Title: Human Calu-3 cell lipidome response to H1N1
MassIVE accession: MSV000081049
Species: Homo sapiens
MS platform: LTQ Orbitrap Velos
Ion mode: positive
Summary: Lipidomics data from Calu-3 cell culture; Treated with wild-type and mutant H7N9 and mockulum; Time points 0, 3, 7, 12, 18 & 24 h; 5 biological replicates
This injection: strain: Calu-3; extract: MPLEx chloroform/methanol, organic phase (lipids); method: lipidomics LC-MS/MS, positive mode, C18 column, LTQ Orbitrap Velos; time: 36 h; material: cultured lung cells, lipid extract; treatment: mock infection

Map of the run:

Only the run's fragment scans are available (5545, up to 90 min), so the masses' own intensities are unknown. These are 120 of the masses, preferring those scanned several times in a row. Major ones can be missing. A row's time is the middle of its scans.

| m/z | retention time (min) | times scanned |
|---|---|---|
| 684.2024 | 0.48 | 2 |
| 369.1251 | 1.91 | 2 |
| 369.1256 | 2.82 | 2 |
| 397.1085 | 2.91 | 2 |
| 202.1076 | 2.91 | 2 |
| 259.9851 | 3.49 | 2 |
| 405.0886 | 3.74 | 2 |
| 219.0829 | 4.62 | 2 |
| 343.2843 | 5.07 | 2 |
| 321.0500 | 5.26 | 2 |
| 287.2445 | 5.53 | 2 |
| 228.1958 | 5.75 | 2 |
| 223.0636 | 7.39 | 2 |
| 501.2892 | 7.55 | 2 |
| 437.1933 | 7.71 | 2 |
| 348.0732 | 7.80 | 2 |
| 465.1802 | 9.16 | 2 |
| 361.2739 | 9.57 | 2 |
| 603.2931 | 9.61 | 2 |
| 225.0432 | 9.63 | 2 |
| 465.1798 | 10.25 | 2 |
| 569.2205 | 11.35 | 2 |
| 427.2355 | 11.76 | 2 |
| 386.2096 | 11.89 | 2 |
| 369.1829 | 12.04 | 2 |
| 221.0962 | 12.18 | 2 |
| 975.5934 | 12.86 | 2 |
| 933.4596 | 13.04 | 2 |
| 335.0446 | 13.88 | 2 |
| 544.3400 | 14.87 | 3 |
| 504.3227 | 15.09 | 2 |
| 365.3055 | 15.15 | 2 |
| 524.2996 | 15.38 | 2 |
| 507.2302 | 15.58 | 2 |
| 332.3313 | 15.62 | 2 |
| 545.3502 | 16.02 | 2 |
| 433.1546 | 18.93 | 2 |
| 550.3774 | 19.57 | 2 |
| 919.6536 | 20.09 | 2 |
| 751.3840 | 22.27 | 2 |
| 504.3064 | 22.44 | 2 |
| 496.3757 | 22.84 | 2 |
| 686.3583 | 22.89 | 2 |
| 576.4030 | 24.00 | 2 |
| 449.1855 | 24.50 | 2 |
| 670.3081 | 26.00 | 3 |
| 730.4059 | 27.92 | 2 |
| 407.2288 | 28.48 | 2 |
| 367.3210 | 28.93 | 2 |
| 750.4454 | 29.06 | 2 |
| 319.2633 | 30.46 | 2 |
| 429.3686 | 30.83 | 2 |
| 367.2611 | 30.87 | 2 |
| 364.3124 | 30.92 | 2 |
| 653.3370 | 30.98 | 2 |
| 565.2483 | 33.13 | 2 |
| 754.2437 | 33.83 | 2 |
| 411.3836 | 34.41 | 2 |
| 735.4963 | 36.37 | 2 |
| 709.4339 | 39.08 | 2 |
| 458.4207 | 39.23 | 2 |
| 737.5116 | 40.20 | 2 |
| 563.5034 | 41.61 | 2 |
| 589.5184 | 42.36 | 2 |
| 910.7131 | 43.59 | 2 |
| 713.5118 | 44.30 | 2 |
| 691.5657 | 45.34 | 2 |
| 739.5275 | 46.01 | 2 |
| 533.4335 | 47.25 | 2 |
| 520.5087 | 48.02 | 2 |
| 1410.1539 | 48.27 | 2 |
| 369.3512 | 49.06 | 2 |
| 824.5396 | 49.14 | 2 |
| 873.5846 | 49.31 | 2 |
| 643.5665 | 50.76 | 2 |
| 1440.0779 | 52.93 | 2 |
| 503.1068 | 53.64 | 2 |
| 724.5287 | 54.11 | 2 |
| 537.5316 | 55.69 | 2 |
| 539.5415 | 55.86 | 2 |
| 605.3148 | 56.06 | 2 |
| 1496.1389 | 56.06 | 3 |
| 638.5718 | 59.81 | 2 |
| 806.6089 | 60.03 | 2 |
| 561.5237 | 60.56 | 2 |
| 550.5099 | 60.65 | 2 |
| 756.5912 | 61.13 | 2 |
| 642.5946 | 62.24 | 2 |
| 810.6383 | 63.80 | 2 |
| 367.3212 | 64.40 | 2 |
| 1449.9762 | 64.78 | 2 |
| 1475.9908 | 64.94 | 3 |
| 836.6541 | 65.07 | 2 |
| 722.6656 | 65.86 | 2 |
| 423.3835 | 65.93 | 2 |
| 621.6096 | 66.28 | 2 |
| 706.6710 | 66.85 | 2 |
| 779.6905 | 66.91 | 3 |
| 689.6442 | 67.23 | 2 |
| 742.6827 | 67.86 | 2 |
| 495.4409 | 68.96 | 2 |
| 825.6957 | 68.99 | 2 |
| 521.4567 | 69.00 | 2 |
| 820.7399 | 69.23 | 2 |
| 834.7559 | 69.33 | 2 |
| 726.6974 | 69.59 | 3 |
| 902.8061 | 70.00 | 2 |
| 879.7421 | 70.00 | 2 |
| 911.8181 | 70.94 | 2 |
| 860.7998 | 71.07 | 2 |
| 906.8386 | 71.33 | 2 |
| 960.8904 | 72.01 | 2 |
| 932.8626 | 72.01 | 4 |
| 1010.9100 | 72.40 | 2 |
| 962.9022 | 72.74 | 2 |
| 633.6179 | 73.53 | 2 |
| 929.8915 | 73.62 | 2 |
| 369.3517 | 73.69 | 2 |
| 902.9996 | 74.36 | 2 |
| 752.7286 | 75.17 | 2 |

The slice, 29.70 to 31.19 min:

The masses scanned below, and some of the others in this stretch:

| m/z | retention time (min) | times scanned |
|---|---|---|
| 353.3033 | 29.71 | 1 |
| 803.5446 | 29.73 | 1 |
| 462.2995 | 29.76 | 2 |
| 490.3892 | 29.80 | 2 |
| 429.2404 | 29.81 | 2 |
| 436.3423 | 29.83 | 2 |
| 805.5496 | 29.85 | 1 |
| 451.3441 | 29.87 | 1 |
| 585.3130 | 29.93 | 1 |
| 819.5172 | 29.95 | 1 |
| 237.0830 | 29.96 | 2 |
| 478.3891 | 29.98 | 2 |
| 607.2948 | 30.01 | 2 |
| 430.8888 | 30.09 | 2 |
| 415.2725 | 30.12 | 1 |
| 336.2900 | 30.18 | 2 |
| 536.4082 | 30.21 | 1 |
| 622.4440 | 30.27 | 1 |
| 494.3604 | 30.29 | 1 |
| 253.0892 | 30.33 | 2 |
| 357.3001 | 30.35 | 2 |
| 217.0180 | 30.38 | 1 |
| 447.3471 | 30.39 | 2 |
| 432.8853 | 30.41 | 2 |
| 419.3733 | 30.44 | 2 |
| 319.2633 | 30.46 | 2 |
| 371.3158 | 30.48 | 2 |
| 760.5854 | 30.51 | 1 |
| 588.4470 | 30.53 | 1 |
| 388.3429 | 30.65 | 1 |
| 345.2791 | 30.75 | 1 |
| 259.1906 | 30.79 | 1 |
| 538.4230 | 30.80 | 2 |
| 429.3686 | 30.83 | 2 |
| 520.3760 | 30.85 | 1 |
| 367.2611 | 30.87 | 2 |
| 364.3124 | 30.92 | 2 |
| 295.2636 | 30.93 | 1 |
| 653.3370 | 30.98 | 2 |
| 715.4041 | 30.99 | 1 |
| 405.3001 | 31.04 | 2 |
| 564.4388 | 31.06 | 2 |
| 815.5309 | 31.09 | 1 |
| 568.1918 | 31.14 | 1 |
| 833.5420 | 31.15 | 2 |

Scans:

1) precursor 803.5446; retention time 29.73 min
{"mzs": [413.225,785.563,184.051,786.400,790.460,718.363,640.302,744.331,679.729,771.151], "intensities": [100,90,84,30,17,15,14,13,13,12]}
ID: Best ion formula, uncertain: C48H76NaO8+.

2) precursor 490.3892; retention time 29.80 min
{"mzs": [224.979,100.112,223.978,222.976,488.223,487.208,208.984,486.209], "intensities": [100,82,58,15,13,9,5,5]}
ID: Best ion formula, uncertain: C30H52NO4+. This scan alone may not settle the call. Some main peaks are unassigned, so the spectrum may be mixed.

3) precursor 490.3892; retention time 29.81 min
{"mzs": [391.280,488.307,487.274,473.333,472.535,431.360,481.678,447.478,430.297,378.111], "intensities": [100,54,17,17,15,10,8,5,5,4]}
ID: Best ion formula, uncertain: C30H52NO4+.

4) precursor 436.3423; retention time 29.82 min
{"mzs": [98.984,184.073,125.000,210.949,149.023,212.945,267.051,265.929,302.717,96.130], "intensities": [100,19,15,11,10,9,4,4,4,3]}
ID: Best ion formula, uncertain: C26H46NO4+. This scan alone may not settle the call. Some main peaks are unassigned, so the spectrum may be mixed.

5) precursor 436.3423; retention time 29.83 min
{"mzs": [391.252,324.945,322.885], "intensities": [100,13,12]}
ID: Best ion formula, uncertain: C26H46NO4+. This scan alone may not settle the call. Some main peaks are unassigned, so the spectrum may be mixed.

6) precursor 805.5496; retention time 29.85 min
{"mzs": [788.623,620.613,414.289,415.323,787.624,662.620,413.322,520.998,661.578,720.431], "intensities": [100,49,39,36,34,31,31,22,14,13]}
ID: Best ion formula, uncertain: C45H78N2O8P+. This scan alone may not settle the call.

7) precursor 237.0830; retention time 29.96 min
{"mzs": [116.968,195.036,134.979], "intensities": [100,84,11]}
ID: Reads as inorganic or metal-containing ion. (p = 0.93)

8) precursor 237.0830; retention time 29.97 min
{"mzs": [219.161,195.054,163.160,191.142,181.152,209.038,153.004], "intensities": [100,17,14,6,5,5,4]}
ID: Reads as inorganic or metal-containing ion. This scan alone may not settle the call. (p = 0.91)

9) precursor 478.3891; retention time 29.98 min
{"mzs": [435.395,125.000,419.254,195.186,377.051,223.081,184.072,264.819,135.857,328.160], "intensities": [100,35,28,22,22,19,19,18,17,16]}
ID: Best ion formula, uncertain: C29H52NO4+. This scan alone may not settle the call.

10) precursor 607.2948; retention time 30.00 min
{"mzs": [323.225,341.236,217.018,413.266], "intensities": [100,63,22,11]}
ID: Formula candidates: C32H49O7P2+ 0.19.

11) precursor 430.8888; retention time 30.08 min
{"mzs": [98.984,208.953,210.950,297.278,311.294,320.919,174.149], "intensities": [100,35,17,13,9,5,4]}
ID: Reads as inorganic or metal-containing ion. (p = 0.80)

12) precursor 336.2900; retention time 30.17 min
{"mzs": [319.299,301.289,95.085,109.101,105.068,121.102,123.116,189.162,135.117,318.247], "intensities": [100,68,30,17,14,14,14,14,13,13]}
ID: Ion formula C21H38NO2+; adduct and structure open. This scan alone may not settle the call.

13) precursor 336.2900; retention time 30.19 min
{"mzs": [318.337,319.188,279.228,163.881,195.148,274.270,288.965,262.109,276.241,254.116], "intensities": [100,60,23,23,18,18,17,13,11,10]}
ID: Best ion formula, uncertain: C21H38NO2+.

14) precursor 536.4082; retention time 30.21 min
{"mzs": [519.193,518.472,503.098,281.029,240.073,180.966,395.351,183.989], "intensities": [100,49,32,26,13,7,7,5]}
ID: Ion formula C28H59NO6P+; adduct and structure open. This scan alone may not settle the call.

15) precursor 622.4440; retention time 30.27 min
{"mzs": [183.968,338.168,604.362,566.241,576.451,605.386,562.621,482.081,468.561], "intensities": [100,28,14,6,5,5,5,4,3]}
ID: Best ion formula, uncertain: C32H65NO8P+. This scan alone may not settle the call. Some main peaks are unassigned, so the spectrum may be mixed.

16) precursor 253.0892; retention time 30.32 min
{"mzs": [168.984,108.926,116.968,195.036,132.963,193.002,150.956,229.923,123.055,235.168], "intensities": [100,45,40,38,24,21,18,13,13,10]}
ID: Fragments with one fitting formula: 123.055 C6H7N2O+.

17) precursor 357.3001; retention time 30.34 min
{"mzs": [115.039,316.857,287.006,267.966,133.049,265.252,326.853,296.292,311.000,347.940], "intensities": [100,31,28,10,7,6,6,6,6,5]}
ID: Best ion formula, uncertain: C21H41O4+. (p = 0.62)

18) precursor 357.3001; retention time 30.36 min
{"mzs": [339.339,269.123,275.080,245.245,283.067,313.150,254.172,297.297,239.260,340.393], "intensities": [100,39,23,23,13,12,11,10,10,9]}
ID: Ion formula C21H41O4+; adduct and structure open. This scan alone may not settle the call.

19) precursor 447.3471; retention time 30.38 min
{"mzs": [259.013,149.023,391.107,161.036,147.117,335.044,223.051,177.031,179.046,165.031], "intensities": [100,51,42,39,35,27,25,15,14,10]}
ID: Best ion formula, uncertain: C28H47O4+. This scan alone may not settle the call.

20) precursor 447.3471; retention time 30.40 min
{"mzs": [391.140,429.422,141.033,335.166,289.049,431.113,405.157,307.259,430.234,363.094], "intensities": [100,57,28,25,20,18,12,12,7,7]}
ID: Best ion formula, uncertain: C28H47O4+.

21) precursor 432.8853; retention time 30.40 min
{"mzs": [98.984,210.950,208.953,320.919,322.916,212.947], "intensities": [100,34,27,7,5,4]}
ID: Reads as inorganic or metal-containing ion. (p = 0.80)

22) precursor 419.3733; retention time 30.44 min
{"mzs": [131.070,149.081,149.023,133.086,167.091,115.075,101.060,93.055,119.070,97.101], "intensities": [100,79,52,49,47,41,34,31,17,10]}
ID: Ion C24H51O5+, likely [M+H]+ of C24H50O5; structure open. (p = 0.93).
Possible structures for C24H50O5 [M+H]+ (probability):
- CC(C)CCCCCCCCCCCCCCCOCC(O)COCC(O)CO 17%
- CCCCCCC(C)CCCCCCCCCCOCC(O)COCC(O)CO 10%
- 3-(2-hydroxy-3-octadecoxypropoxy)propane-1,2-diol, CCCCCCCCCCCCCCCCCCOCC(O)COCC(O)CO 8%
- other 65%

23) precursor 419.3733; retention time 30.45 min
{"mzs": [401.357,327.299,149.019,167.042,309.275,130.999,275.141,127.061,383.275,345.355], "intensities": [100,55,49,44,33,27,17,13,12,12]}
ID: Ion formula C24H51O5+; adduct and structure open. This scan alone may not settle the call. Some main peaks are unassigned, so the spectrum may be mixed.

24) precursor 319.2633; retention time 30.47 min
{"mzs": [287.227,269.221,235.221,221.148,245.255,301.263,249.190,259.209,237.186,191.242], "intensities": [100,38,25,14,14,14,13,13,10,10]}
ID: Ion formula C21H35O2+; adduct and structure open. This scan alone may not settle the call. Some main peaks are unassigned, so the spectrum may be mixed.

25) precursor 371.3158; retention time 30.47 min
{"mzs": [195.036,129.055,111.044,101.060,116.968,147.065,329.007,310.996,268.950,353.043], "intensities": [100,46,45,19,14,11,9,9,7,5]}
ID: Ion formula C22H43O4+; adduct and structure open. (p = 0.98)

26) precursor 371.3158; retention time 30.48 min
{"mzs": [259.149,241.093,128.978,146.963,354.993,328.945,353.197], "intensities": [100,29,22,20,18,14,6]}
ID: Ion formula C22H43O4+; adduct and structure open. This scan alone may not settle the call. Some main peaks are unassigned, so the spectrum may be mixed.

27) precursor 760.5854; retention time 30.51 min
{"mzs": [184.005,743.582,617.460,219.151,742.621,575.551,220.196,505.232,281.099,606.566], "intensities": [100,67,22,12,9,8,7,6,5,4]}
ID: Ion formula C42H83NO8P+; adduct and structure open. This scan alone may not settle the call.

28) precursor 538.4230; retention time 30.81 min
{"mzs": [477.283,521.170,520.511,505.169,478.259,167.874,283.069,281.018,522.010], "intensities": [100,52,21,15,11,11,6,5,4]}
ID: Ion formula C28H61NO6P+; adduct and structure open. This scan alone may not settle the call. Some main peaks are unassigned, so the spectrum may be mixed.

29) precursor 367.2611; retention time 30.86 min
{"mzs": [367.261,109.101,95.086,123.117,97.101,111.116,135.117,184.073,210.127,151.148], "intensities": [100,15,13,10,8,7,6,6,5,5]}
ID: Fragments with one fitting formula: 123.117 C9H15+, 111.116 C8H15+, 109.101 C8H13+, 97.101 C7H13+, 95.086 C7H11+.

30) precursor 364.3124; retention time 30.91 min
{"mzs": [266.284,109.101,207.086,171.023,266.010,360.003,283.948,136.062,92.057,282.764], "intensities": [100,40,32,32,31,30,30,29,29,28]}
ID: Fragments with one fitting formula: 136.062 C5H6N5+, 109.101 C8H13+. Possible markers: 136.062 (protonated adenine).

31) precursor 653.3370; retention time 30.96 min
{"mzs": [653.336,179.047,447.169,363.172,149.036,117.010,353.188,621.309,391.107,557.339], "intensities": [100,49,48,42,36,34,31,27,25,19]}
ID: Losses from the precursor: CH4O to 621.309. Formula candidates: C34H55O8P2+ 0.20.

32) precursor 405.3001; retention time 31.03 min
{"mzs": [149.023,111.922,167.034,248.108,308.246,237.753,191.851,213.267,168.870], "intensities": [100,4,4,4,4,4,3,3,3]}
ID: Best ion formula, uncertain: C25H41O4+. (p = 0.65). Class: Benzene and substituted derivatives.
Possible structures for C25H40O4 [M+H]+ (probability):
- 2-(2,14-dimethylpentadecan-4-yloxycarbonyl)benzoic acid, CC(C)CCCCCCCCCC(CC(C)C)OC(=O)c1ccccc1C(=O)O 11%
- 2-(2-methylhexadecan-4-yloxycarbonyl)benzoic acid, CCCCCCCCCCCCC(CC(C)C)OC(=O)c1ccccc1C(=O)O 5%
- 2-(5-ethyl-13-methyltetradecan-7-yl)oxycarbonylbenzoic acid, CCCCC(CC)CC(CCCCCC(C)C)OC(=O)c1ccccc1C(=O)O 5%
- 2-(3,14-dimethylpentadecan-4-yloxycarbonyl)benzoic acid, CCC(C)C(CCCCCCCCCC(C)C)OC(=O)c1ccccc1C(=O)O 5%
- 2-(2-methylhexadecan-8-yloxycarbonyl)benzoic acid, CCCCCCCCC(CCCCCC(C)C)OC(=O)c1ccccc1C(=O)O 5%
- other 69%

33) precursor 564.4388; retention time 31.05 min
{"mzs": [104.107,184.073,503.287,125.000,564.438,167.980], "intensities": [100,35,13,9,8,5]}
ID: Probably LPC O-22:1, C30H62NO6P, as [M+H]+. (p = 0.80)

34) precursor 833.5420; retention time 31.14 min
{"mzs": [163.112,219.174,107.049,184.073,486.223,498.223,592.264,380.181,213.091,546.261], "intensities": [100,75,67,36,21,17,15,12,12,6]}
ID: Fragments with one fitting formula: 163.112 C11H15O+, 107.049 C7H7O+.

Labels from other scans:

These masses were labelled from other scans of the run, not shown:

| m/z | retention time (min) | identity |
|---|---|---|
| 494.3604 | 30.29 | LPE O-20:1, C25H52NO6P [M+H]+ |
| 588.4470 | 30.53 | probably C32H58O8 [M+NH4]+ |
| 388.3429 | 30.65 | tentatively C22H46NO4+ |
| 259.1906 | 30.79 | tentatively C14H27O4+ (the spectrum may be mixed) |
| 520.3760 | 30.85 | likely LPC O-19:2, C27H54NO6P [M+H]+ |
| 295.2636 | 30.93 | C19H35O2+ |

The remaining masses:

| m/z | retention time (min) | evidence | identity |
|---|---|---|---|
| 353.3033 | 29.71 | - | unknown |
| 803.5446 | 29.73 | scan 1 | tentatively C48H76NaO8+ |
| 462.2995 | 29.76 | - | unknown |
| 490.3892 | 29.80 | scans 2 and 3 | tentatively C30H52NO4+ (the spectrum may be mixed) |
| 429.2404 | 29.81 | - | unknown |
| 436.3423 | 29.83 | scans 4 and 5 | tentatively C26H46NO4+ (the spectrum may be mixed) |
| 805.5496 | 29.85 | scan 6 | tentatively C45H78N2O8P+ |
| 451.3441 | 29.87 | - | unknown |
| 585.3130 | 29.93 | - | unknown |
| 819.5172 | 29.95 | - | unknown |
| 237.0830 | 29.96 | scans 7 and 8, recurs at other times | probably an inorganic or metal-containing ion (perhaps background, or a peak's tail) |
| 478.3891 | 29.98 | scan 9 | tentatively C29H52NO4+ |
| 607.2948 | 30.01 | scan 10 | unknown |
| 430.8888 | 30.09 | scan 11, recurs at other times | probably an inorganic or metal-containing ion (perhaps background, or a peak's tail) |
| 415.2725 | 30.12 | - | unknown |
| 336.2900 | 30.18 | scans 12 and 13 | probably C21H38NO2+ |
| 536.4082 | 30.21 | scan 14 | probably C28H59NO6P+ |
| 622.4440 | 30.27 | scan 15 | tentatively C32H65NO8P+ (the spectrum may be mixed) |
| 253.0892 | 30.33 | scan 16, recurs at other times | unknown (perhaps background, or a peak's tail) |
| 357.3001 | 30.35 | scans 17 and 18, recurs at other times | tentatively C21H41O4+ (perhaps background, or a peak's tail) |
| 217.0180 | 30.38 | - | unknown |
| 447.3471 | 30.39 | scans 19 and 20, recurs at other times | tentatively C28H47O4+ (perhaps background, or a peak's tail) |
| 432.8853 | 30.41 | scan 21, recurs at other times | probably an inorganic or metal-containing ion (perhaps background, or a peak's tail) |
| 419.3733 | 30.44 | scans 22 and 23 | probably C24H50O5 [M+H]+ |
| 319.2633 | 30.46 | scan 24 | probably C21H35O2+ (the spectrum may be mixed) |
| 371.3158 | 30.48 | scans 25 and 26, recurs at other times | C22H43O4+ (perhaps background, or a peak's tail) |
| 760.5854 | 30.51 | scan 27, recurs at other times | probably C42H83NO8P+ (perhaps background, or a peak's tail) |
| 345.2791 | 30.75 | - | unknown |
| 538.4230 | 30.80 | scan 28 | probably C28H61NO6P+ (the spectrum may be mixed) |
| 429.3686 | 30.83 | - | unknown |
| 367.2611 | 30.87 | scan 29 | unknown |
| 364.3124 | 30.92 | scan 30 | unknown |
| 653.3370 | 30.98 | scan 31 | unknown |
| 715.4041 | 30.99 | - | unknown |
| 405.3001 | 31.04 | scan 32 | tentatively C25H41O4+ |
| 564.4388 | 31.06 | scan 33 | likely LPC O-22:1, C30H62NO6P [M+H]+ |
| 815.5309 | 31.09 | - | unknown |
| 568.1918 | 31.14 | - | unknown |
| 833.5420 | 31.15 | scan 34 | unknown |